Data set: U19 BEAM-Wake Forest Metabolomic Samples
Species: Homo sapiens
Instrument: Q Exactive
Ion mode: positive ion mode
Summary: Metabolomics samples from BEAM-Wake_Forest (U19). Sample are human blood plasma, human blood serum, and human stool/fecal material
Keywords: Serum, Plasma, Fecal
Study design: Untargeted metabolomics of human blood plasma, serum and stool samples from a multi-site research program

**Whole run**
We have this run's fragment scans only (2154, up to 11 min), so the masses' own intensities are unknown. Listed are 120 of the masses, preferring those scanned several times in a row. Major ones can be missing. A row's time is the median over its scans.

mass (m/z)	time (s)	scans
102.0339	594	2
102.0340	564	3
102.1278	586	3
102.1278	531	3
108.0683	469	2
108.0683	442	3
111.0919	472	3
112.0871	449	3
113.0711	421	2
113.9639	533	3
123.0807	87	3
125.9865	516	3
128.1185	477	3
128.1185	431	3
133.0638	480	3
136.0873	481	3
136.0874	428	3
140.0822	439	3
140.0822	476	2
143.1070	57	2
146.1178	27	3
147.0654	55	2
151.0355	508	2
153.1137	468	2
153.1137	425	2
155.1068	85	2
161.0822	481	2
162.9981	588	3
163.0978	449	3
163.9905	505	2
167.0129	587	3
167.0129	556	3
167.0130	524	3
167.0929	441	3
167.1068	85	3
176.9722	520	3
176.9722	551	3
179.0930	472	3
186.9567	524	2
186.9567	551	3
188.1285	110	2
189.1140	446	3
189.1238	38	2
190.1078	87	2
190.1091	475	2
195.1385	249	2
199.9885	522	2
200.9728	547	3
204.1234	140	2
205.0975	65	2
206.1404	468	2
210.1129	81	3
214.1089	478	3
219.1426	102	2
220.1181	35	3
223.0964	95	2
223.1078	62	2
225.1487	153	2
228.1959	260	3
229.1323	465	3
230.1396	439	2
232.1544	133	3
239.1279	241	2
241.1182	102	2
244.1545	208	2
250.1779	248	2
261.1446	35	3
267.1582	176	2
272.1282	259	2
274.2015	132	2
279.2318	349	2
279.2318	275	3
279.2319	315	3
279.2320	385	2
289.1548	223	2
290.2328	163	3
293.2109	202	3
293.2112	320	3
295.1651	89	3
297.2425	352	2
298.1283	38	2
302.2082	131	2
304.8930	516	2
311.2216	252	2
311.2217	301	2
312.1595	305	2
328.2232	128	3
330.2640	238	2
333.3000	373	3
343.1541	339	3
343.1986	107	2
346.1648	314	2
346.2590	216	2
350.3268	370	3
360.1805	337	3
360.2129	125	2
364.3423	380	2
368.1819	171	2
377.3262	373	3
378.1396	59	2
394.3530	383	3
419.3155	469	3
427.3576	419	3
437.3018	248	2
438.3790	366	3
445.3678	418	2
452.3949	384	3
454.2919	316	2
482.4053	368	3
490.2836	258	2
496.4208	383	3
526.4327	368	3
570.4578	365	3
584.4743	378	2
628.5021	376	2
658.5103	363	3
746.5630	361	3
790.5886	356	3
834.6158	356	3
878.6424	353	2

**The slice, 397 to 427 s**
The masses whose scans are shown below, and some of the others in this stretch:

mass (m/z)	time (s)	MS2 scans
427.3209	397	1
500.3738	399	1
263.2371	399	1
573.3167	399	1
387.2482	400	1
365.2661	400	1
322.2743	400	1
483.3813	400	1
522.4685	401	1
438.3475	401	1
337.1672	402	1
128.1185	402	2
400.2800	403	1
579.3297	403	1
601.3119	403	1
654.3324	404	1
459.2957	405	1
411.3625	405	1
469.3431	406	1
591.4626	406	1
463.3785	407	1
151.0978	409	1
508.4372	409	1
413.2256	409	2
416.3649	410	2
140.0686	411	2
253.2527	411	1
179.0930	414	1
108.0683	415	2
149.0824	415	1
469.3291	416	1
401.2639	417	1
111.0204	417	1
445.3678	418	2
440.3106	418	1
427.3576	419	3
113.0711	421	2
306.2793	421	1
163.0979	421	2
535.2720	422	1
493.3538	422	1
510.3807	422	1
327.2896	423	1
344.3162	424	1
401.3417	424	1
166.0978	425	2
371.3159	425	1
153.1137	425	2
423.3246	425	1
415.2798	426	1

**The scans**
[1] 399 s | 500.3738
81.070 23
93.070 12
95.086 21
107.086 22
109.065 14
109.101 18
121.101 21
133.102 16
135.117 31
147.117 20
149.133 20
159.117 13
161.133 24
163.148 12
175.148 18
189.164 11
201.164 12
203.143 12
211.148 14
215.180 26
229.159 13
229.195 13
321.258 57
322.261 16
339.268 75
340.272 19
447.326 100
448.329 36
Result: Ion C31H50NO4+, likely [M+NH4]+ of C31H46O4; structure open. Class: Steroids and steroid derivatives.
Peak formulas, by exact mass: 447.326 C31H43O2+ | 339.268 C24H35O+ | 321.258 C24H33+ | 229.195 C17H25+ | 229.159 C16H21O+ | 215.180 C16H23+ | 211.148 C16H19+ | 203.143 C14H19O+ | 201.164 C15H21+ | 189.164 C14H21+ | 175.148 C13H19+ | 163.148 C12H19+ | 161.133 C12H17+ | 159.117 C12H15+ | 149.133 C11H17+ | 147.117 C11H15+ | 135.117 C10H15+ | 133.102 C10H13+ | 121.101 C9H13+ | 109.101 C8H13+ | 109.065 C7H9O+ | 107.086 C8H11+ | 95.086 C7H11+ | 93.070 C7H9+ | 81.070 C6H9+

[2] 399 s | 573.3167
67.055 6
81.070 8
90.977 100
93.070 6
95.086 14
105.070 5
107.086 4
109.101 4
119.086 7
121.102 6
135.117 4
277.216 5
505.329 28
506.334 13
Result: By mass alone: 121.102 C9H13+, 119.086 C9H11+, 95.086 C7H11+, 93.070 C7H9+, 81.070 C6H9+, 67.055 C5H7+.

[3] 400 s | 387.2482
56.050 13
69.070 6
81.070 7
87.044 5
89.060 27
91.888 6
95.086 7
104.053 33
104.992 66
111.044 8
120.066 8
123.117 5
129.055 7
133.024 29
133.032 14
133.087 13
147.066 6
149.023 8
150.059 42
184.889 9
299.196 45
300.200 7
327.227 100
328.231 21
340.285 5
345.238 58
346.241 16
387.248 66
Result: Precursor loses C2H2O to 345.238, C2H4O2 to 327.227. By mass alone: 147.066 C6H11O4+, 133.087 C6H13O3+, 129.055 C6H9O3+, 120.066 C4H10NO3+, 111.044 C6H7O2+, 95.086 C7H11+, 89.060 C4H9O2+, 87.044 C4H7O2+, 81.070 C6H9+, 69.070 C5H9+, 56.050 C3H6N+.

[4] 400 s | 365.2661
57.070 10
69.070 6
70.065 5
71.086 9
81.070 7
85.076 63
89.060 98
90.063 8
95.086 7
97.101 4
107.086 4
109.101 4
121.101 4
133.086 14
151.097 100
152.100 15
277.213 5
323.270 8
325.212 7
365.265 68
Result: Tentative composition C20H38NaO4+. Another ion of the same compound would help confirm this.
Peak formulas, by exact mass: 365.265 precursor | 277.213 C16H30NaO2+ | 151.097 C6H15O4+ | 121.101 C9H13+ | 109.101 C8H13+ | 107.086 C8H11+ | 97.101 C7H13+ | 95.086 C7H11+ | 81.070 C6H9+ | 71.086 C5H11+ | 69.070 C5H9+ | 57.070 C4H9+

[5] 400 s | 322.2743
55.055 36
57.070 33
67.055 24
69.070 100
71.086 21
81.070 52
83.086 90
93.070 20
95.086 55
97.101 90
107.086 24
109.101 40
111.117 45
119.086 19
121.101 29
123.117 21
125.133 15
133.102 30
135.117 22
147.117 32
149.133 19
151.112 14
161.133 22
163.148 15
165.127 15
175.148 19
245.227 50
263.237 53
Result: The ion is C20H36NO2+.
Peak formulas, by exact mass: 263.237 C18H31O+ | 245.227 C18H29+ | 175.148 C13H19+ | 165.127 C11H17O+ | 163.148 C12H19+ | 161.133 C12H17+ | 151.112 C10H15O+ | 149.133 C11H17+ | 147.117 C11H15+ | 135.117 C10H15+ | 133.102 C10H13+ | 125.133 C9H17+ | 123.117 C9H15+ | 121.101 C9H13+ | 119.086 C9H11+ | 111.117 C8H15+ | 109.101 C8H13+ | 107.086 C8H11+ | 97.101 C7H13+ | 95.086 C7H11+ | 93.070 C7H9+ | 83.086 C6H11+ | 81.070 C6H9+ | 71.086 C5H11+ | 69.070 C5H9+ | 67.055 C5H7+ | 57.070 C4H9+ | 55.055 C4H7+

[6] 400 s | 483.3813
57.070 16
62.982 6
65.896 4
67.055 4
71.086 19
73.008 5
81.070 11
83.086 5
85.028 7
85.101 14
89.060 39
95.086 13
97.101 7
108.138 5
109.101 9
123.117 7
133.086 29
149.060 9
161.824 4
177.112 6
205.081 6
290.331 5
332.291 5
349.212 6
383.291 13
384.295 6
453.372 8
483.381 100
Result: Tentative composition C30H52NaO3+. A better scan would help confirm this.
Peak formulas, by exact mass: 483.381 precursor | 453.372 C29H50NaO2+ | 383.291 C24H40NaO2+ | 149.060 C9H9O2+ | 123.117 C9H15+ | 109.101 C8H13+ | 97.101 C7H13+ | 95.086 C7H11+ | 85.101 C6H13+ | 85.028 C4H5O2+ | 83.086 C6H11+ | 81.070 C6H9+ | 71.086 C5H11+ | 67.055 C5H7+ | 57.070 C4H9+

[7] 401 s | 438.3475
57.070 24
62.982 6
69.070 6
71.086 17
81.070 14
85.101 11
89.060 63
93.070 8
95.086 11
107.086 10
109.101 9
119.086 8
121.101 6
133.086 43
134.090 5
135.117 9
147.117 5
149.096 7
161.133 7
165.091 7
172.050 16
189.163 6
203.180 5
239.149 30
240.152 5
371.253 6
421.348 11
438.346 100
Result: By mass alone: 165.091 C10H13O2+, 161.133 C12H17+, 149.096 C10H13O+, 147.117 C11H15+, 135.117 C10H15+, 133.086 C6H13O3+, 121.101 C9H13+, 119.086 C9H11+, 109.101 C8H13+, 107.086 C8H11+, 95.086 C7H11+, 93.070 C7H9+, 89.060 C4H9O2+, 85.101 C6H13+, 81.070 C6H9+, 71.086 C5H11+, 69.070 C5H9+, 57.070 C4H9+.

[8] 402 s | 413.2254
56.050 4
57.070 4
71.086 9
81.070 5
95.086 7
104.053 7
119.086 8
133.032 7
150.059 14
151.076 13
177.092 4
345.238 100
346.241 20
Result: By mass alone: 151.076 C9H11O2+, 119.086 C9H11+, 95.086 C7H11+, 71.086 C5H11+.

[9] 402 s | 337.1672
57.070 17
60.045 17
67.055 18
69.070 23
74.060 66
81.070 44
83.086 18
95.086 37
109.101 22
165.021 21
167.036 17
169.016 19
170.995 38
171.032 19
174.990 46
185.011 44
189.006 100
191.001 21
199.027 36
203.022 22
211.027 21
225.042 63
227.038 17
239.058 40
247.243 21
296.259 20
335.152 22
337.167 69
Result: Reads as metal adduct ion. A better scan would help confirm this.

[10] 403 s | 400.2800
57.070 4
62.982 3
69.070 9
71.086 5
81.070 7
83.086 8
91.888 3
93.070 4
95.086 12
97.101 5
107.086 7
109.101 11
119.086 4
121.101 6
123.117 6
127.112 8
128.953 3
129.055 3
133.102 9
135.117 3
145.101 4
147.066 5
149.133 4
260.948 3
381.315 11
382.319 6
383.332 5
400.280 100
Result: By mass alone: 149.133 C11H17+, 147.066 C6H11O4+, 145.101 C11H13+, 135.117 C10H15+, 133.102 C10H13+, 129.055 C6H9O3+, 127.112 C8H15O+, 123.117 C9H15+, 121.101 C9H13+, 119.086 C9H11+, 109.101 C8H13+, 107.086 C8H11+, 97.101 C7H13+, 95.086 C7H11+, 93.070 C7H9+, 83.086 C6H11+, 81.070 C6H9+, 71.086 C5H11+, 69.070 C5H9+, 57.070 C4H9+.

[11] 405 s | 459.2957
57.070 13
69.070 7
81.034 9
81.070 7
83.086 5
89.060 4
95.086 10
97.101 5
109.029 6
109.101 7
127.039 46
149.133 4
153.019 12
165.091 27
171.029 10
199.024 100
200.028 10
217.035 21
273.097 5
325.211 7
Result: Ion C24H43O8+, likely [M+H]+ of C24H42O8; structure open. Class: Carboxylic acids and derivatives.
Peak formulas, by exact mass: 273.097 C12H17O7+ | 217.035 C8H9O7+ | 199.024 C8H7O6+ | 171.029 C7H7O5+ | 165.091 C10H13O2+ | 153.019 C7H5O4+ | 149.133 C11H17+ | 127.039 C6H7O3+ | 109.101 C8H13+ | 109.029 C6H5O2+ | 97.101 C7H13+ | 95.086 C7H11+ | 89.060 C4H9O2+ | 83.086 C6H11+ | 81.070 C6H9+ | 81.034 C5H5O+ | 69.070 C5H9+ | 57.070 C4H9+
Possible structures for C24H42O8 [M+H]+ (probability): tetrabutyl butane-1,2,3,4-tetracarboxylate, CCCCOC(=O)CC(C(=O)OCCCC)C(CC(=O)OCCCC)C(=O)OCCCC: 0.05 | tetrakis(2-methylpropyl) butane-1,2,3,4-tetracarboxylate, CC(C)COC(=O)CC(C(=O)OCC(C)C)C(CC(=O)OCC(C)C)C(=O)OCC(C)C: 0.05 | none of these: 0.90

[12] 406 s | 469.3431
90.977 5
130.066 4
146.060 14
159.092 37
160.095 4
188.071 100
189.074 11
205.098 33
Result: The ion is C29H45N2O3+. Class: Carboxylic acids and derivatives.
Peak formulas, by exact mass: 205.098 C11H13N2O2+ | 188.071 C11H10NO2+ | 159.092 C10H11N2+ | 146.060 C9H8NO+ | 130.066 C9H8N+

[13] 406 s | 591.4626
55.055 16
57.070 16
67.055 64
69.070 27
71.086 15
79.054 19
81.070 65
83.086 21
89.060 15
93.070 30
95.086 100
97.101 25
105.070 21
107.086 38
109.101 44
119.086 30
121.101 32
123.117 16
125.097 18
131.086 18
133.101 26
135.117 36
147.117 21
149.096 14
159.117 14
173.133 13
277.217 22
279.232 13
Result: The ion is C36H63O6+.
Peak formulas, by exact mass: 279.232 C18H31O2+ | 277.217 C18H29O2+ | 173.133 C13H17+ | 159.117 C12H15+ | 149.096 C10H13O+ | 147.117 C11H15+ | 135.117 C10H15+ | 133.101 C10H13+ | 131.086 C10H11+ | 125.097 C8H13O+ | 123.117 C9H15+ | 121.101 C9H13+ | 119.086 C9H11+ | 109.101 C8H13+ | 107.086 C8H11+ | 105.070 C8H9+ | 97.101 C7H13+ | 95.086 C7H11+ | 93.070 C7H9+ | 83.086 C6H11+ | 81.070 C6H9+ | 79.054 C6H7+ | 71.086 C5H11+ | 69.070 C5H9+ | 67.055 C5H7+ | 57.070 C4H9+ | 55.055 C4H7+

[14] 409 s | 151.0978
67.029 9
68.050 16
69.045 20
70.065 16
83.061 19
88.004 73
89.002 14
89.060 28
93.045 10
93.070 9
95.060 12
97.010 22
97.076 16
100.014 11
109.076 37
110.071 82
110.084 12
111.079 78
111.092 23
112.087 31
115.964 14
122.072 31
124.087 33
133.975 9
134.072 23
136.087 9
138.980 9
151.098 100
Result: The ion is C7H11N4+.
Peak formulas, by exact mass: 151.098 precursor | 134.072 C7H8N3+ | 124.087 C6H10N3+ | 122.072 C6H8N3+ | 112.087 C5H10N3+ | 111.092 C6H11N2+ | 110.071 C5H8N3+ | 109.076 C6H9N2+ | 97.076 C5H9N2+ | 95.060 C5H7N2+ | 93.045 C5H5N2+ | 83.061 C4H7N2+ | 70.065 C4H8N+ | 69.045 C3H5N2+ | 68.050 C4H6N+ | 67.029 C3H3N2+

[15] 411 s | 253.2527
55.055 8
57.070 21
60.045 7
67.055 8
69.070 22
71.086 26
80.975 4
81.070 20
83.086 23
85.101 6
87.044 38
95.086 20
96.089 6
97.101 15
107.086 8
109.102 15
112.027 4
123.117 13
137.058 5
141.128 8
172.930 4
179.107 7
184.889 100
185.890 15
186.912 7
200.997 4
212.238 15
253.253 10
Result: Tentative composition C17H33O+.
Peak formulas, by exact mass: 253.253 precursor | 141.128 C9H17O+ | 123.117 C9H15+ | 109.102 C8H13+ | 107.086 C8H11+ | 97.101 C7H13+ | 95.086 C7H11+ | 85.101 C6H13+ | 83.086 C6H11+ | 81.070 C6H9+ | 71.086 C5H11+ | 69.070 C5H9+ | 67.055 C5H7+ | 57.070 C4H9+ | 55.055 C4H7+

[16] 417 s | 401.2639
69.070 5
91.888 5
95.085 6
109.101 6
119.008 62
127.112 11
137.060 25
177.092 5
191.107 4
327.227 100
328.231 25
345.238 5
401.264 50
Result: By mass alone: 137.060 C8H9O2+, 127.112 C8H15O+, 109.101 C8H13+, 95.085 C7H11+.

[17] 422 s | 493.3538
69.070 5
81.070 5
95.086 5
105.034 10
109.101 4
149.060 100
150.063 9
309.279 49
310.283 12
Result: Ion C29H49O6+, likely [M+H]+ of C29H48O6; structure open.
Peak formulas, by exact mass: 309.279 C20H37O2+ | 149.060 C9H9O2+ | 109.101 C8H13+ | 105.034 C7H5O+ | 95.086 C7H11+ | 81.070 C6H9+ | 69.070 C5H9+
Possible structures for C29H48O6 [M+H]+ (probability): CCCCCCC(O)CCCCCCCCCCC(=O)OCCOCCOC(=O)c1ccccc1 (in silico): 0.20 | none of these: 0.80

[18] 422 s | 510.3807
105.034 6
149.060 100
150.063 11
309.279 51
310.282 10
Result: Comes out with scan 17, and together they fit one molecule, C29H48O6, as [M+H]+ there and [M+NH4]+ here. Without that clue: Tentative formulas, best first: C29H52NO6+, score 0.28.

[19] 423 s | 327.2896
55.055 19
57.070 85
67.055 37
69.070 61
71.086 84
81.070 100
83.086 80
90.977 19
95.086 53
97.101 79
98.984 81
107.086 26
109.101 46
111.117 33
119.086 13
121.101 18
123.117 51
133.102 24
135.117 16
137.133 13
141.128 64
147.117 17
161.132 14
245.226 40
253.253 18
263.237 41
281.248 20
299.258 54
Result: Ion C20H39O3+, likely [M+H]+ of C20H38O3; structure open.
Peak formulas, by exact mass: 299.258 C18H35O3+ | 281.248 C18H33O2+ | 263.237 C18H31O+ | 253.253 C17H33O+ | 245.226 C18H29+ | 161.132 C12H17+ | 147.117 C11H15+ | 141.128 C9H17O+ | 137.133 C10H17+ | 135.117 C10H15+ | 133.102 C10H13+ | 123.117 C9H15+ | 121.101 C9H13+ | 119.086 C9H11+ | 111.117 C8H15+ | 109.101 C8H13+ | 107.086 C8H11+ | 97.101 C7H13+ | 95.086 C7H11+ | 83.086 C6H11+ | 81.070 C6H9+ | 71.086 C5H11+ | 69.070 C5H9+ | 67.055 C5H7+ | 57.070 C4H9+ | 55.055 C4H7+
Possible structures for C20H38O3 [M+H]+ (probability): ethyl 10-oxooctadecanoate, CCCCCCCCC(=O)CCCCCCCCC(=O)OCC: 0.24 | none of these: 0.76

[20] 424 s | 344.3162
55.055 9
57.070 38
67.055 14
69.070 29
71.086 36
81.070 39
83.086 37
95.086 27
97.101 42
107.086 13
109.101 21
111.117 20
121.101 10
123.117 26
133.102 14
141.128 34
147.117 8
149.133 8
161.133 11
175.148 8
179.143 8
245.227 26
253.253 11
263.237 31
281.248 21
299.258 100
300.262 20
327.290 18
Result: Appears at about the same time as scan 19, and together they fit one molecule, C20H38O3, as [M+H]+ there and [M+NH4]+ here. So this ion is probably C20H42NO3+.
Peak formulas, by exact mass: 327.290 C20H39O3+ | 299.258 C18H35O3+ | 281.248 C18H33O2+ | 263.237 C18H31O+ | 253.253 C17H33O+ | 245.227 C18H29+ | 179.143 C12H19O+ | 175.148 C13H19+ | 161.133 C12H17+ | 149.133 C11H17+ | 147.117 C11H15+ | 141.128 C9H17O+ | 133.102 C10H13+ | 123.117 C9H15+ | 121.101 C9H13+ | 111.117 C8H15+ | 109.101 C8H13+ | 107.086 C8H11+ | 97.101 C7H13+ | 95.086 C7H11+ | 83.086 C6H11+ | 81.070 C6H9+ | 71.086 C5H11+ | 69.070 C5H9+ | 67.055 C5H7+ | 57.070 C4H9+ | 55.055 C4H7+

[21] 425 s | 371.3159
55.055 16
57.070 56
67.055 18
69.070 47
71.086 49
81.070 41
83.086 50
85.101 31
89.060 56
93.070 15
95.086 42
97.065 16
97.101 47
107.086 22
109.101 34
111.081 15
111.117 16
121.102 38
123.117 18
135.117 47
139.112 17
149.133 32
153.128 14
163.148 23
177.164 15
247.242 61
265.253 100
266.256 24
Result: Level 3: related to the [M+H]+ ion of Methyl 12-hydroxyoctadecanoate, CCCCCCC(O)CCCCCCCCCCC(=O)OC, with +C3H4O (+56.0262 Da). That gives C22H42O4 ([M+H]+). Treat the relationship as a lead only.
Peak formulas, by exact mass: 265.253 C18H33O+ | 177.164 C13H21+ | 163.148 C12H19+ | 153.128 C10H17O+ | 149.133 C11H17+ | 139.112 C9H15O+ | 135.117 C10H15+ | 123.117 C9H15+ | 121.102 C9H13+ | 111.117 C8H15+ | 111.081 C7H11O+ | 109.101 C8H13+ | 107.086 C8H11+ | 97.101 C7H13+ | 97.065 C6H9O+ | 95.086 C7H11+ | 93.070 C7H9+ | 85.101 C6H13+ | 83.086 C6H11+ | 81.070 C6H9+ | 71.086 C5H11+ | 69.070 C5H9+ | 67.055 C5H7+ | 57.070 C4H9+ | 55.055 C4H7+

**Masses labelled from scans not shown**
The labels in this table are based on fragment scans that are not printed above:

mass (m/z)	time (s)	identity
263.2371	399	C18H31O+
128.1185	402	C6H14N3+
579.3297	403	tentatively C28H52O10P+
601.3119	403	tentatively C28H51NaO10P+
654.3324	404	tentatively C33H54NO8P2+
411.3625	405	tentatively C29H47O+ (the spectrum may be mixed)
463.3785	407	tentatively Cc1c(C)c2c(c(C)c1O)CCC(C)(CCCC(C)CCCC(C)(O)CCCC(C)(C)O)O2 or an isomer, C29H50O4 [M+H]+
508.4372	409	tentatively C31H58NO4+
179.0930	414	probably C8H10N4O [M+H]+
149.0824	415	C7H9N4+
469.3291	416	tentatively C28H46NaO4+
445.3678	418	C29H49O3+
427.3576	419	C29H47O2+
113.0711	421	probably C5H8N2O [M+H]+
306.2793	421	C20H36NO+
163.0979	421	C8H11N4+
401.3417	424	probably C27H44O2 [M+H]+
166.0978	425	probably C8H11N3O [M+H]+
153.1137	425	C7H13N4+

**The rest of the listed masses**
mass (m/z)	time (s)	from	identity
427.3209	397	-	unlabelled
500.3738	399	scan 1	probably C31H46O4 [M+NH4]+
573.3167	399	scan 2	unlabelled
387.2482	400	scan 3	unlabelled
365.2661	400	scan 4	tentatively C20H38NaO4+
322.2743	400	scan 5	C20H36NO2+
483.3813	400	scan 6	tentatively C30H52NaO3+
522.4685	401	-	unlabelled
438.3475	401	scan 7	unlabelled
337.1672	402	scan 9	probably a metal adduct ion
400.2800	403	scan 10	unlabelled
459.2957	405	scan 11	probably C24H42O8 [M+H]+
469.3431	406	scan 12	C29H45N2O3+
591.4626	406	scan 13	C36H63O6+
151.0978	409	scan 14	C7H11N4+
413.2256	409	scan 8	unlabelled
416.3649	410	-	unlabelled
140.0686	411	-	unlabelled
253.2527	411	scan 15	tentatively C17H33O+
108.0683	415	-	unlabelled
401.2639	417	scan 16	unlabelled
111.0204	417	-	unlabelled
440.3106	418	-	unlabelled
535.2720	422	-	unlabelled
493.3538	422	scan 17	probably C29H48O6 [M+H]+
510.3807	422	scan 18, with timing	probably [M+NH4]+ of the molecule that gives 493.3538 (C29H48O6)
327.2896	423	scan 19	probably C20H38O3 [M+H]+
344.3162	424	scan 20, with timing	probably [M+NH4]+ of the molecule that gives 327.2896 (C20H38O3)
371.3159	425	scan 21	probably C22H42O4 [M+H]+
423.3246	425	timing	probably [M+Na]+ of the molecule that gives 401.3417 (C27H44O2)
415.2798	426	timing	probably [M+2Na-H]+ of the molecule that gives 371.3159 (C22H42O4)

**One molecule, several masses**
- At 422 s, 2 masses probably come from one molecule, C29H48O6: 493.3538 [M+H]+ and 510.3807 [M+NH4]+.
- At 423 s, 2 masses probably come from one molecule, C20H38O3: 327.2896 [M+H]+ and 344.3162 [M+NH4]+.
- At 424 s, 2 masses probably come from one molecule, C27H44O2: 401.3417 [M+H]+ and 423.3246 [M+Na]+.
- At 425 s, 2 masses probably come from one molecule, C22H42O4: 371.3159 [M+H]+ and 415.2798 [M+2Na-H]+.